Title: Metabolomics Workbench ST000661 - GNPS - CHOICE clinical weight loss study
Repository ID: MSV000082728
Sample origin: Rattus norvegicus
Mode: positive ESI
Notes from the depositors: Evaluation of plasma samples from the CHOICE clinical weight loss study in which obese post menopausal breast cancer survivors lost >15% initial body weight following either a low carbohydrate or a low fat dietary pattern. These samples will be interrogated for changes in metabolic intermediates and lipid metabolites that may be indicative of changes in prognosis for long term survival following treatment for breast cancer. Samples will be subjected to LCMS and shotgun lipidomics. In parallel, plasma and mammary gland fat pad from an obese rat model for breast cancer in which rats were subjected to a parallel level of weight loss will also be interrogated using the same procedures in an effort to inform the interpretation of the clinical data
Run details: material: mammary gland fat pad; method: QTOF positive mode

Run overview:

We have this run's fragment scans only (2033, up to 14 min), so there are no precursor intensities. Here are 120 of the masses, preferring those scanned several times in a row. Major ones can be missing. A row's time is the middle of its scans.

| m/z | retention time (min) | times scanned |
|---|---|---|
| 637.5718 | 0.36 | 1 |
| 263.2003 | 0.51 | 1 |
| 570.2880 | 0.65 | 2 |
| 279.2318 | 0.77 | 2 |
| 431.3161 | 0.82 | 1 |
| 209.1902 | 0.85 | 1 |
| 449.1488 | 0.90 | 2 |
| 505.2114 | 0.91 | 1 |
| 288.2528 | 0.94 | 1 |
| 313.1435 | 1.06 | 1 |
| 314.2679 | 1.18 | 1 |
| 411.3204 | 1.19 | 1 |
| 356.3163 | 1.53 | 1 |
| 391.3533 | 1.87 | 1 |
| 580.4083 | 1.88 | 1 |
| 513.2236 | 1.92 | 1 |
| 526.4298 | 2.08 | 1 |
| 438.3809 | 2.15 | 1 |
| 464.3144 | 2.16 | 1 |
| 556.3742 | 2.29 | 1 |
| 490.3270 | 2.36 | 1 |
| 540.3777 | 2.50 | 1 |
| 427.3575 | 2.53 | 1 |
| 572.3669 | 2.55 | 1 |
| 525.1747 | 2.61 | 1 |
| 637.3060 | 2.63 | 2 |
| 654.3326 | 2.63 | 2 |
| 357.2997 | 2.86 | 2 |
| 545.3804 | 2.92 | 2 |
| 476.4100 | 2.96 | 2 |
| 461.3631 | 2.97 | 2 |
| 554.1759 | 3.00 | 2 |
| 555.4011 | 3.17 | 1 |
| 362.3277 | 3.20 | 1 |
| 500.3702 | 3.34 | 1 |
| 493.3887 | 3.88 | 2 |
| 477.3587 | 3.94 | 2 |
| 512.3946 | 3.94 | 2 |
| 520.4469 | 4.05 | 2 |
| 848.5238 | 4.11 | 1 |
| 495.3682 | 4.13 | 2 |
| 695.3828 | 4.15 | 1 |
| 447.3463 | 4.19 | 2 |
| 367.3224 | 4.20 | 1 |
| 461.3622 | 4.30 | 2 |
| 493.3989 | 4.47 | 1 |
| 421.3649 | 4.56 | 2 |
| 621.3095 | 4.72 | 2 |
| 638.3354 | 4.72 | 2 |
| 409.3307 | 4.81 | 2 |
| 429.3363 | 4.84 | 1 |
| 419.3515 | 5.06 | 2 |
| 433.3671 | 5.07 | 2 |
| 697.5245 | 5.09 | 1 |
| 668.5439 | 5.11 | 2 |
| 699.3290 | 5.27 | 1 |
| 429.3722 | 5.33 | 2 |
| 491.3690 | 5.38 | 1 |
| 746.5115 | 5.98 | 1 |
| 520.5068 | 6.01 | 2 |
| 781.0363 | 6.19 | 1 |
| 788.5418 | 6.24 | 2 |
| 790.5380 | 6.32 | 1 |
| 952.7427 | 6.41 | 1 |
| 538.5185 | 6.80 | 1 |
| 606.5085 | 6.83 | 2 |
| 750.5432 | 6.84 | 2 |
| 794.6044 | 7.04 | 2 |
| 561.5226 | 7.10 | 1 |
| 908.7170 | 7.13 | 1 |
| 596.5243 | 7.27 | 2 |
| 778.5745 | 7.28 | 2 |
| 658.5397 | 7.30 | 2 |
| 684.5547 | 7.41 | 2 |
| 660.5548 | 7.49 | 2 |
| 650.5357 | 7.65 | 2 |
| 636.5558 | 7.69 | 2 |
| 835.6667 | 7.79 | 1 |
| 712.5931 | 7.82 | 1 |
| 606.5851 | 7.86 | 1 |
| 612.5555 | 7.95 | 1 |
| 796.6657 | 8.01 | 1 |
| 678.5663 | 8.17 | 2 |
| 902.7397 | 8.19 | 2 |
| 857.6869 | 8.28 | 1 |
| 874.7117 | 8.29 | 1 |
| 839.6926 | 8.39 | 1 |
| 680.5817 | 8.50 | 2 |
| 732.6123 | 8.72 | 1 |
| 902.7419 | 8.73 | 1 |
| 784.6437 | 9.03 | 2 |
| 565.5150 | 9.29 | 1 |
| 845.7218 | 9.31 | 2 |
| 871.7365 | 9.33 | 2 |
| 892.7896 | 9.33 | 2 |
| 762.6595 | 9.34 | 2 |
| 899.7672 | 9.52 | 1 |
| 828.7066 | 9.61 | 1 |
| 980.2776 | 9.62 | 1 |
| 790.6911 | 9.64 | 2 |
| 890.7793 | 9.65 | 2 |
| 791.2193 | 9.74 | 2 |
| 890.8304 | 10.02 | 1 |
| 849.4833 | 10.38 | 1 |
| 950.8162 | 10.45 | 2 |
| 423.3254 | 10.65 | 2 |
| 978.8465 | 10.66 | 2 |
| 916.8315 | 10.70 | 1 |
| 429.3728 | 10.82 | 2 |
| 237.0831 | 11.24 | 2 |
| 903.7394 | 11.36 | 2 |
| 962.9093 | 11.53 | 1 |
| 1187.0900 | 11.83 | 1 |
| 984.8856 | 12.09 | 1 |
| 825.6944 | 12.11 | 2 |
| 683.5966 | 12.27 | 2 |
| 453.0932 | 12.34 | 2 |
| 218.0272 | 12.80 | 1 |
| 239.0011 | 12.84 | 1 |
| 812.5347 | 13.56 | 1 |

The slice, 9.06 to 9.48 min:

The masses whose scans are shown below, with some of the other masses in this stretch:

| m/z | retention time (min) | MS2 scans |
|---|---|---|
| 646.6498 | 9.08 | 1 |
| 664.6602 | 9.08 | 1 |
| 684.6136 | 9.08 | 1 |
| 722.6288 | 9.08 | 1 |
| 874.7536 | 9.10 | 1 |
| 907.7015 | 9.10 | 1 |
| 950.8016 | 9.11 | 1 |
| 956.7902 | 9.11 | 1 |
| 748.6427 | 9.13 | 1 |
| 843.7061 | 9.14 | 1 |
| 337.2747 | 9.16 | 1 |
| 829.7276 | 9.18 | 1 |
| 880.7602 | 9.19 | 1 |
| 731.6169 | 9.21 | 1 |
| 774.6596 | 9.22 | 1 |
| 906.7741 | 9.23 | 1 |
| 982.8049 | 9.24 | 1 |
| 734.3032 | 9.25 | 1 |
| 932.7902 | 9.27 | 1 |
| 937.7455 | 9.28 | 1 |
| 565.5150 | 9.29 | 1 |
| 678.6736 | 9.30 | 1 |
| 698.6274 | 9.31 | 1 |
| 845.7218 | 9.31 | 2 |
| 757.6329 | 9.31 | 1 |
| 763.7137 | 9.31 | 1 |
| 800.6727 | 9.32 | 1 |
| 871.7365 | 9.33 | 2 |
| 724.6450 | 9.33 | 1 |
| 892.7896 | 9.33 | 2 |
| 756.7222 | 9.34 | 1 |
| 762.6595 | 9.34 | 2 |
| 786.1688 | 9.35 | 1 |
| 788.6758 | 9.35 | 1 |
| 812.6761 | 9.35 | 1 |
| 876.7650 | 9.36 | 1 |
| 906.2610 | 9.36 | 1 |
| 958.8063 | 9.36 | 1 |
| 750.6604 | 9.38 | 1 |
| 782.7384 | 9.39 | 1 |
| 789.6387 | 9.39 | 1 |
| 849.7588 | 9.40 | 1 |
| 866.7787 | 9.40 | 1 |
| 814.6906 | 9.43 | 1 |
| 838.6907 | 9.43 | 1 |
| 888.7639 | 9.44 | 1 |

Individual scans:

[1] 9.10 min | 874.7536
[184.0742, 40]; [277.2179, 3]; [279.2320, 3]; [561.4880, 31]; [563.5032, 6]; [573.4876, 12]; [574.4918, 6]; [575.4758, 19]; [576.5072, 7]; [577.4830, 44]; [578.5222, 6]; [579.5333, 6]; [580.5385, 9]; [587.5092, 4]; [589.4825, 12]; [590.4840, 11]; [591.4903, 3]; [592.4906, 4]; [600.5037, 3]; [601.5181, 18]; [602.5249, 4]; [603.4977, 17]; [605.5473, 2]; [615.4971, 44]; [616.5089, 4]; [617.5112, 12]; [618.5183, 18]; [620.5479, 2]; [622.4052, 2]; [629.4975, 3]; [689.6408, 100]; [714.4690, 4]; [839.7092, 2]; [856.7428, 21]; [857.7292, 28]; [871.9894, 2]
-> Precursor loses NH3 to 857.7292, H2O to 856.7428.

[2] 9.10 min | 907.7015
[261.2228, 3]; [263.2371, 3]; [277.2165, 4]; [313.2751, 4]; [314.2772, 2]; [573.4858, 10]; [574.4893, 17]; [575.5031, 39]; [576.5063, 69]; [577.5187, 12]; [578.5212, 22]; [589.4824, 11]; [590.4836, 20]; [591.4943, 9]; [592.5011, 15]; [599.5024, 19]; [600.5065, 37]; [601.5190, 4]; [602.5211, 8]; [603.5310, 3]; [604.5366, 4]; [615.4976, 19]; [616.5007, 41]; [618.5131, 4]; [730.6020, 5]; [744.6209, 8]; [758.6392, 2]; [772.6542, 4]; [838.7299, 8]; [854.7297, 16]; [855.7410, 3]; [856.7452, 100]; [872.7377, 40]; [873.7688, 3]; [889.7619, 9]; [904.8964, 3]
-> Best ion formula, uncertain: C55H96NaO8+. Another ion of the same compound would help confirm this.

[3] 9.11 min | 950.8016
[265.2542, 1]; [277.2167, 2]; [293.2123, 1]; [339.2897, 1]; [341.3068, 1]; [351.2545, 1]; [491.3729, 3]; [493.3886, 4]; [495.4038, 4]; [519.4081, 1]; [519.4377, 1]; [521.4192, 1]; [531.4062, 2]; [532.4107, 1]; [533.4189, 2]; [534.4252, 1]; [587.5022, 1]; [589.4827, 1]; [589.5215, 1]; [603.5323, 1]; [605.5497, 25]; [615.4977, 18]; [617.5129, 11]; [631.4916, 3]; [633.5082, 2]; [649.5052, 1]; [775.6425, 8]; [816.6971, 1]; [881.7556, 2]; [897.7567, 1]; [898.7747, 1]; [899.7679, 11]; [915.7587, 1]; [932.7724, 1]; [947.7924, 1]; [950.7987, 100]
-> Best ion formula, uncertain: C57H108NO9+.
Assigned peaks:
  277.2167 = C18H29O2+
  491.3729 = C30H51O5+
  493.3886 = C30H53O5+
  495.4038 = C30H55O5+
  533.4189 = C33H57O5+
  605.5497 = C39H73O4+
  617.5129 = C39H69O5+
  633.5082 = C39H69O6+
  775.6425 = C48H87O7+
  950.7987 = C57H108NO9+ (precursor)

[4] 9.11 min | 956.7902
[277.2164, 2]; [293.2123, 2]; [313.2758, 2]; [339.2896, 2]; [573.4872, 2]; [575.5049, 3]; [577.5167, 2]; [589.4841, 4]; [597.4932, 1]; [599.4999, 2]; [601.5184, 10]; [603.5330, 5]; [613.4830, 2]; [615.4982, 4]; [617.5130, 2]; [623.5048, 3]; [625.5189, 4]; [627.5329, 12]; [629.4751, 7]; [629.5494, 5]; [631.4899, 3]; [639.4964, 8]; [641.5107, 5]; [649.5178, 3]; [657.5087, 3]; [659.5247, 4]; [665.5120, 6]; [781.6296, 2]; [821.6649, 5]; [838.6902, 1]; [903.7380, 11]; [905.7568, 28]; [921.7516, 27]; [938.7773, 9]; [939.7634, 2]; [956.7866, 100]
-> Best ion formula, uncertain: C57H107NNaO8+. Another ion of the same compound would help confirm this.
Assigned peaks:
  277.2164 = C18H29O2+
  293.2123 = C18H29O3+
  313.2758 = C19H37O3+
  577.5167 = C35H70NaO4+
  599.4999 = C37H68NaO4+
  613.4830 = C37H66NaO5+
  623.5048 = C39H68NaO4+
  625.5189 = C39H70NaO4+
  629.4751 = C37H66NaO6+
  631.4899 = C37H68NaO6+
  639.4964 = C39H68NaO5+
  641.5107 = C39H70NaO5+
  657.5087 = C39H70NaO6+
  781.6296 = C48H86NaO6+
  938.7773 = C57H105NNaO7+ (H2O lost)
  939.7634 = C57H104NaO8+ (NH3 lost)
  956.7866 = C57H107NNaO8+ (precursor)

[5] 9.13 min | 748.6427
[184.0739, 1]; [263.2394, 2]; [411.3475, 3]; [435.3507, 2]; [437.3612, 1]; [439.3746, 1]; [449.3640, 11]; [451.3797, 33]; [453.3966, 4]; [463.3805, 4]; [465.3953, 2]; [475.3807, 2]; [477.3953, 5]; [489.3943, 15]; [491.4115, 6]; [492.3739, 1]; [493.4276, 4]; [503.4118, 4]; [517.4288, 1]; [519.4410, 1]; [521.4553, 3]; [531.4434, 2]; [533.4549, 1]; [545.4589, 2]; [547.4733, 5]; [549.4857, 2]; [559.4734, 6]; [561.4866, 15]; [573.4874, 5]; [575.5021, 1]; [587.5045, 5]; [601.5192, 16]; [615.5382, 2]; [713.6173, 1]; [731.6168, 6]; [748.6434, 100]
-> Level 3: TG 43:3 | C46H82O6 | [M+NH4]+.
Assigned peaks:
  411.3475 = C25H47O4+
  435.3507 = C27H47O4+
  449.3640 = C28H49O4+
  451.3797 = C28H51O4+
  453.3966 = C28H53O4+
  463.3805 = C29H51O4+
  465.3953 = C29H53O4+
  475.3807 = C30H51O4+
  477.3953 = C30H53O4+
  489.3943 = C31H53O4+
  491.4115 = C31H55O4+
  493.4276 = C31H57O4+
  503.4118 = C32H55O4+
  517.4288 = C33H57O4+
  521.4553 = C33H61O4+
  531.4434 = C34H59O4+
  545.4589 = C35H61O4+
  547.4733 = C35H63O4+
  559.4734 = C36H63O4+
  561.4866 = C36H65O4+
  573.4874 = C37H65O4+
  575.5021 = C37H67O4+
  587.5045 = C38H67O4+
  601.5192 = C39H69O4+
  615.5382 = C40H71O4+
  731.6168 = C46H83O6+ (NH3 lost)
  748.6434 = C46H86NO6+ (precursor)

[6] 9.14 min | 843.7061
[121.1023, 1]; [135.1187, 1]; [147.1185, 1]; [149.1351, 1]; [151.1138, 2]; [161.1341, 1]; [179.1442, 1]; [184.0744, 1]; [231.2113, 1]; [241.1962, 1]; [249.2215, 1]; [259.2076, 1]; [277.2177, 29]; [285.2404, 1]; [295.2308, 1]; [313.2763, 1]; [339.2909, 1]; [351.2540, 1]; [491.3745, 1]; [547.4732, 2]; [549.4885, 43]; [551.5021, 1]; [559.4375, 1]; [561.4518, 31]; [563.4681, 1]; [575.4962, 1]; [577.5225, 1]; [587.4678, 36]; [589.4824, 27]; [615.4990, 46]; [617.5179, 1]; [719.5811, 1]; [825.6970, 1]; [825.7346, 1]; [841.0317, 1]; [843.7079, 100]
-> Best ion formula, uncertain: C53H95O7+. Another ion of the same compound would help confirm this.
Assigned peaks:
  277.2177 = C18H29O2+
  549.4885 = C35H65O4+
  561.4518 = C35H61O5+
  587.4678 = C37H63O5+
  589.4824 = C37H65O5+
  615.4990 = C39H67O5+
  843.7079 = C53H95O7+ (precursor)

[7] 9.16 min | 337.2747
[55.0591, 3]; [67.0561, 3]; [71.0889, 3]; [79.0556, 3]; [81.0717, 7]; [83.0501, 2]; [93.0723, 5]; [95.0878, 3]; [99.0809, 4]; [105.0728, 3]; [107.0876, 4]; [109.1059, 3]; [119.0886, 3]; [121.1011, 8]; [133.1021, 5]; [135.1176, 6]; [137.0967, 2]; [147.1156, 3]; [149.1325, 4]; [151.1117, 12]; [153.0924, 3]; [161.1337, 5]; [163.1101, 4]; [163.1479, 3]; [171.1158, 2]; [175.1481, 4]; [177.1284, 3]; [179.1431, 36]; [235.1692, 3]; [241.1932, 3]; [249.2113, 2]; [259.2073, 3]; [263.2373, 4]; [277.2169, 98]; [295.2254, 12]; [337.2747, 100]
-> Likely the lipid FA 21:3;O (C21H36O3, [M+H]+).
Assigned peaks:
  121.1011 = C9H13+
  133.1021 = C10H13+
  135.1176 = C10H15+
  151.1117 = C10H15O+
  161.1337 = C12H17+
  179.1431 = C12H19O+
  263.2373 = C18H31O+ (C3H6O2 lost)
  277.2169 = C18H29O2+ (C3H8O lost)
  337.2747 = C21H37O3+ (precursor)

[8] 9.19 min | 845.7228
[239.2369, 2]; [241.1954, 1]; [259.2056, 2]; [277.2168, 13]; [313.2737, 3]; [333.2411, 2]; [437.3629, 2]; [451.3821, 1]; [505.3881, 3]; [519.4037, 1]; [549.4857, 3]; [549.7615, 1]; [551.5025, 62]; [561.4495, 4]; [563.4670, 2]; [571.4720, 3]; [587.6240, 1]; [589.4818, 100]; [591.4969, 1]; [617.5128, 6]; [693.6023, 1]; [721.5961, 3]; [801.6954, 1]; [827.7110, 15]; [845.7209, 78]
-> Best ion formula, uncertain: C53H97O7+.
Assigned peaks:
  277.2168 = C18H29O2+
  551.5025 = C35H67O4+
  561.4495 = C35H61O5+
  589.4818 = C37H65O5+
  617.5128 = C39H69O5+
  827.7110 = C53H95O6+ (H2O lost)
  845.7209 = C53H97O7+ (precursor)

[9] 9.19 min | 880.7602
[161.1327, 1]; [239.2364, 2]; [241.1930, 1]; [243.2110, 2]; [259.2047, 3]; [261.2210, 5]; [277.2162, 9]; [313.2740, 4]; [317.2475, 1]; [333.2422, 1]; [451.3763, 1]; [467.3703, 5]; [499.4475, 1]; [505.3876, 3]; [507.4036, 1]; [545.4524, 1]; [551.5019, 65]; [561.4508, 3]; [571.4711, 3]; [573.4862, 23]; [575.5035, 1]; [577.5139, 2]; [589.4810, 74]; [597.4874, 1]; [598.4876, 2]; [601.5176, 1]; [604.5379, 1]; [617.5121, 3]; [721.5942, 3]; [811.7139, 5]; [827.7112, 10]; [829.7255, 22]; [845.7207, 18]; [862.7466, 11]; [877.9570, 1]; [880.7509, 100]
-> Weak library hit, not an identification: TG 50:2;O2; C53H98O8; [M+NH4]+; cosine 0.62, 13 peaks.

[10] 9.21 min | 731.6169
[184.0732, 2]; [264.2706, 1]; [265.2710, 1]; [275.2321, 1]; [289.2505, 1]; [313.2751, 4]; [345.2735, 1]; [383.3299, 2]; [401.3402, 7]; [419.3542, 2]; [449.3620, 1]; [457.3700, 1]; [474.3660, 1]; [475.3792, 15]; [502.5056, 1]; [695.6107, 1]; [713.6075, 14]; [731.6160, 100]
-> Comes out with scan 5, and together they fit one molecule, C46H82O6, as [M+NH4]+ there and [M+H]+ here. So this ion is probably C46H83O6+.
Assigned peaks:
  313.2751 = C19H37O3+
  383.3299 = C27H43O+
  401.3402 = C27H45O2+
  419.3542 = C27H47O3+
  449.3620 = C28H49O4+
  475.3792 = C30H51O4+
  713.6075 = C46H81O5+ (H2O lost)
  731.6160 = C46H83O6+ (precursor)

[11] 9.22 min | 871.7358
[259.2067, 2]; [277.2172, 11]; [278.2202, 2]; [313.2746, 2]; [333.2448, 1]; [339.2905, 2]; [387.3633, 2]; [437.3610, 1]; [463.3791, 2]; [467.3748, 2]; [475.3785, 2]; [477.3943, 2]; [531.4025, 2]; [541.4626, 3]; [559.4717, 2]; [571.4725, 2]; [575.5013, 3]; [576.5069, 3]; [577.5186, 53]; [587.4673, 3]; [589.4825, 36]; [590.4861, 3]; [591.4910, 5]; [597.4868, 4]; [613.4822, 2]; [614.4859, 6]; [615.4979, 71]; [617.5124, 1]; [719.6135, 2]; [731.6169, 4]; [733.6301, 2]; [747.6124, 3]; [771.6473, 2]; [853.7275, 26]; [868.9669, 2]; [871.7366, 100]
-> Best ion formula, uncertain: C55H99O7+.
Assigned peaks:
  277.2172 = C18H29O2+
  577.5186 = C37H69O4+
  589.4825 = C37H65O5+
  597.4868 = C39H65O4+
  615.4979 = C39H67O5+
  731.6169 = C46H83O6+
  747.6124 = C46H83O7+
  853.7275 = C55H97O6+ (H2O lost)
  871.7366 = C55H99O7+ (precursor)

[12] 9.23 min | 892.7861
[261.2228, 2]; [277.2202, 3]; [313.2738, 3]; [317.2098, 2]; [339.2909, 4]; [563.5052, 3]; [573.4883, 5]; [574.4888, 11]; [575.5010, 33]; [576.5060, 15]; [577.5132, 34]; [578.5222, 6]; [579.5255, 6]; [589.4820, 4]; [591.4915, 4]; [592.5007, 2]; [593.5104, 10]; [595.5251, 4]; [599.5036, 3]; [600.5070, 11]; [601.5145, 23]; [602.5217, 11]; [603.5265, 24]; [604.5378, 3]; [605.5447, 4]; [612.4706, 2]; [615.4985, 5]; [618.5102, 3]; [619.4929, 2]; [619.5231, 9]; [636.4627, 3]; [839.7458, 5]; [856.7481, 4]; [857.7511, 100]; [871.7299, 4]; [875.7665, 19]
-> Best ion formula, uncertain: C55H104NO7+. The selected precursor is its M+2 isotope peak.

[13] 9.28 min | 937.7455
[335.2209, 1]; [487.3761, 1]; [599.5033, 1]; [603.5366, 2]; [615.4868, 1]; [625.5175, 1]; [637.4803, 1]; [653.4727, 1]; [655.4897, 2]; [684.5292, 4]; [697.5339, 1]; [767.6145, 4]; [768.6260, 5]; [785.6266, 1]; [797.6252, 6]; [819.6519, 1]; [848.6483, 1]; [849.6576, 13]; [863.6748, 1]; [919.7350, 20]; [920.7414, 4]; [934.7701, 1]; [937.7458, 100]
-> Best ion formula, uncertain: C57H102NaO8+.
Assigned peaks:
  615.4868 = C35H67O8+
  637.4803 = C39H66NaO5+
  655.4897 = C39H68NaO6+
  684.5292 = C41H73NaO6+•
  767.6145 = C47H84NaO6+
  797.6252 = C48H86NaO7+
  849.6576 = C52H90NaO7+ (C5H12O lost)
  919.7350 = C57H100NaO7+ (H2O lost)
  920.7414 = C57H101NaO7+•
  937.7458 = C57H102NaO8+ (precursor)

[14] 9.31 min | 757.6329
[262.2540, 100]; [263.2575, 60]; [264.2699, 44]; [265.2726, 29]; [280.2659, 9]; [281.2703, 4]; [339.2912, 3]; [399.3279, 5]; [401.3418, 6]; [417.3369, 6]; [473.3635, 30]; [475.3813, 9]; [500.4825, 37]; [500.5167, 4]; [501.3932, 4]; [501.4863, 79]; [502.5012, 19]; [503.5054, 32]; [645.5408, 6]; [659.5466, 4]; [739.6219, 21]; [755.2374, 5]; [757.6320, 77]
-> Best ion formula, uncertain: C48H85O6+. Another ion of the same compound would help confirm this.

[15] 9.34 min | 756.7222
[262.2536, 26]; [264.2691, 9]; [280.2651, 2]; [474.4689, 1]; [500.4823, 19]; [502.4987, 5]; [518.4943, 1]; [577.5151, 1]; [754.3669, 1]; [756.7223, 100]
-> Tentatively the lipid Cer 50:4;O2 (C50H93NO3, [M+H]+).
Assigned peaks:
  262.2536 = C18H32N+
  264.2691 = C18H34N+
  280.2651 = C18H34NO+
  500.4823 = C34H62NO+
  502.4987 = C34H64NO+
  756.7223 = C50H94NO3+ (precursor)

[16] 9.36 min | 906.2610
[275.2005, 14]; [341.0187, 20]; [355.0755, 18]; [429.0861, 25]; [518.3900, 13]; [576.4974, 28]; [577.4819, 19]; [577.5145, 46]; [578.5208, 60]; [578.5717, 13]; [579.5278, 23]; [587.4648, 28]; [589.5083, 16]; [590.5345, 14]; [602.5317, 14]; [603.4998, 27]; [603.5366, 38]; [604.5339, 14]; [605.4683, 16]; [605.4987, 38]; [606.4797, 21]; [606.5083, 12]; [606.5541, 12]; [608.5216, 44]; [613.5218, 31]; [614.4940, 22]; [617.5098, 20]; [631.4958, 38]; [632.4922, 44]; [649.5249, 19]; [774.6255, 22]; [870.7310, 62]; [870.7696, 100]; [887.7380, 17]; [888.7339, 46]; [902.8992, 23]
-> Reads as siloxane background ion. This scan alone may not settle the call.

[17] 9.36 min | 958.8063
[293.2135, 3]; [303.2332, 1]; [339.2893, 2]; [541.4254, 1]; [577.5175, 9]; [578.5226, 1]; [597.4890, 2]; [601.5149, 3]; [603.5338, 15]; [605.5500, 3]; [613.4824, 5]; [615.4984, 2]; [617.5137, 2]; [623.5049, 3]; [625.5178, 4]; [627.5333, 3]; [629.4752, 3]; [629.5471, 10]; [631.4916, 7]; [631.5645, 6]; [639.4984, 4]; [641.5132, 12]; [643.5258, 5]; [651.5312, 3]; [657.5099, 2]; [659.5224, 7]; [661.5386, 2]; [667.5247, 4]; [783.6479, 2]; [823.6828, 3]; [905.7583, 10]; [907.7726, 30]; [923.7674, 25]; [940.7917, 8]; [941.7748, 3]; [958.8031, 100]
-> Best ion formula, uncertain: C59H108NO8+.
Assigned peaks:
  293.2135 = C18H29O3+
  303.2332 = C20H31O2+
  339.2893 = C21H39O3+
  541.4254 = C35H57O4+
  577.5175 = C37H69O4+
  597.4890 = C39H65O4+
  603.5338 = C39H71O4+
  605.5500 = C39H73O4+
  613.4824 = C39H65O5+
  615.4984 = C39H67O5+
  617.5137 = C39H69O5+
  625.5178 = C41H69O4+
  627.5333 = C41H71O4+
  631.4916 = C39H67O6+
  631.5645 = C41H75O4+
  641.5132 = C41H69O5+
  657.5099 = C41H69O6+
  659.5224 = C41H71O6+
  661.5386 = C41H73O6+
  783.6479 = C50H87O6+
  905.7583 = C59H101O6+ (2 H2O + NH3 lost)
  923.7674 = C59H103O7+ (H2O + NH3 lost)
  958.8031 = C59H108NO8+ (precursor)

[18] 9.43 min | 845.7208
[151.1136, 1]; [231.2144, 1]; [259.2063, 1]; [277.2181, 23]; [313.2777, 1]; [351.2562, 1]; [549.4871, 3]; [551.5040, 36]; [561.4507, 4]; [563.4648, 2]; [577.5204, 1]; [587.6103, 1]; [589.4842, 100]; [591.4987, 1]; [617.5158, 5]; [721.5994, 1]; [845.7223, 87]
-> Best ion formula, uncertain: C53H97O7+.
Assigned peaks:
  277.2181 = C18H29O2+
  551.5040 = C35H67O4+
  589.4842 = C37H65O5+
  617.5158 = C39H69O5+
  845.7223 = C53H97O7+ (precursor)

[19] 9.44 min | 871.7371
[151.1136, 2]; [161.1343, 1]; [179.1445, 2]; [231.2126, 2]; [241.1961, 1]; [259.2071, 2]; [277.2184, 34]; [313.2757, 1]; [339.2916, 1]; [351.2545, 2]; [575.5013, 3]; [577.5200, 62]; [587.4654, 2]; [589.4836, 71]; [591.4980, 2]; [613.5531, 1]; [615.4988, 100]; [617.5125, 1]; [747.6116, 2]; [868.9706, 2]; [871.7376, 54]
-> Best ion formula, uncertain: C53H100NaO7+.
Assigned peaks:
  277.2184 = C18H29O2+
  615.4988 = C37H68NaO5+
  871.7376 = C53H100NaO7+ (precursor)

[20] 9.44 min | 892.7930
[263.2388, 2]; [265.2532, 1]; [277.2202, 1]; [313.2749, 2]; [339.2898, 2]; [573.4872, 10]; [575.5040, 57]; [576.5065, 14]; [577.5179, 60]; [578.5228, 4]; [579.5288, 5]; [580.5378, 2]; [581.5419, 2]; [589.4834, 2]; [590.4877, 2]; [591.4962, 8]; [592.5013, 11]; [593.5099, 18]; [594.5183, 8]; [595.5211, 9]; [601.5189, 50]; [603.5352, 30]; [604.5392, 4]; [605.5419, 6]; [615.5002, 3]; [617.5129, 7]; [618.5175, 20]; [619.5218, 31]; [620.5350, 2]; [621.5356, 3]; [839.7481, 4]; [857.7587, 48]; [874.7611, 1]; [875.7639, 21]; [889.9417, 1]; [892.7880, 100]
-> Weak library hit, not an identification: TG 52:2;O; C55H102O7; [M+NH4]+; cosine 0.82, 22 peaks. Precursor loses H2O + NH3 to 857.7587.

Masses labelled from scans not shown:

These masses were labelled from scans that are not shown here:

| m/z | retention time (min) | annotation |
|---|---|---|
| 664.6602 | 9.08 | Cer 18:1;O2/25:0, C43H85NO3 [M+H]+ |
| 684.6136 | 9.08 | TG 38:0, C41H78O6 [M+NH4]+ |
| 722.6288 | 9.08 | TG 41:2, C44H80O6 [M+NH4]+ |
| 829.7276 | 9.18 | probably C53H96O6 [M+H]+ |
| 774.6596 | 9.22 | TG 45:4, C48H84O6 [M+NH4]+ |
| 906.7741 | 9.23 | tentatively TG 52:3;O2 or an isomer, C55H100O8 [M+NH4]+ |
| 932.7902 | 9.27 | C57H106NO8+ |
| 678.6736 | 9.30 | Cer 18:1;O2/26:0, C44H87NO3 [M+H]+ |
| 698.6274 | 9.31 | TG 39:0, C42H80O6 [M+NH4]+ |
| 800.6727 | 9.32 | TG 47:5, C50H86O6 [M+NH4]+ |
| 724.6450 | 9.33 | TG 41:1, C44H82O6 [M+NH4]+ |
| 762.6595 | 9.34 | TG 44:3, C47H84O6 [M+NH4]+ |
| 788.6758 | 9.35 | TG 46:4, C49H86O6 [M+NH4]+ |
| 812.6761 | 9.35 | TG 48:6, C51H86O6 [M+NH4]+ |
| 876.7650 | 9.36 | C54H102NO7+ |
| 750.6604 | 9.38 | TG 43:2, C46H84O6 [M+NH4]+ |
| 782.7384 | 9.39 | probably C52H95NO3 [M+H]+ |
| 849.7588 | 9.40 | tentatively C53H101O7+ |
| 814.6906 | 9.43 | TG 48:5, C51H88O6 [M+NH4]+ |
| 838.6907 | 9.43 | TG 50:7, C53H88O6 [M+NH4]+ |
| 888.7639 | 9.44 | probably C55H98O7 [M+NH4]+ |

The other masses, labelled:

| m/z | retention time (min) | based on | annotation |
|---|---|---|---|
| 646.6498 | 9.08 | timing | probably [M+H-H2O]+ of the molecule that gives 664.6602 (Cer 18:1;O2/25:0) |
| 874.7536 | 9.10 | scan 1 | no label |
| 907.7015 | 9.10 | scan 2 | tentatively C55H96NaO8+ |
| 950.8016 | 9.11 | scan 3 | tentatively C57H108NO9+ |
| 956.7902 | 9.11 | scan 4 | tentatively C57H107NNaO8+ |
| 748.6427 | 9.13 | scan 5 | TG 43:3, C46H82O6 [M+NH4]+ |
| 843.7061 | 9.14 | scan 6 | tentatively C53H95O7+ |
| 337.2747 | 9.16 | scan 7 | likely FA 21:3;O, C21H36O3 [M+H]+ |
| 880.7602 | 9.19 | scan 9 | no label |
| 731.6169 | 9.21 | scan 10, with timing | probably [M+H]+ of the molecule that gives 748.6427 (TG 43:3) |
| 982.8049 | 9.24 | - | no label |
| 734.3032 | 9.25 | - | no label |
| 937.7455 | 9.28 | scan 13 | tentatively C57H102NaO8+ |
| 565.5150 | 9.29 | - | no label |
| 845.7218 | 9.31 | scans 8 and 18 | tentatively C53H97O7+ |
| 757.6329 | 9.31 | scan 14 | tentatively C48H85O6+ |
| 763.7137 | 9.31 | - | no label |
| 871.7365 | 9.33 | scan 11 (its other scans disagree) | tentatively C55H99O7+ |
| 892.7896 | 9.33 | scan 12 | perhaps an isotope peak of C55H104NO7+ |
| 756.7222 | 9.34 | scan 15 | tentatively Cer 50:4;O2, C50H93NO3 [M+H]+ |
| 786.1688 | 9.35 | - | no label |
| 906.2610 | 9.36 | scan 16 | probably a siloxane background ion |
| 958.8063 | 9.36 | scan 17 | tentatively C59H108NO8+ |
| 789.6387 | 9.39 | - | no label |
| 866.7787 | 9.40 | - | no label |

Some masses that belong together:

- At 9.08 min, 2 masses probably come from one molecule, Cer 18:1;O2/25:0 (C43H85NO3): 664.6602 [M+H]+ and 646.6498 [M+H-H2O]+.
- At 9.13 min, 2 masses probably come from one molecule, TG 43:3 (C46H82O6): 748.6427 [M+NH4]+ and 731.6169 [M+H]+.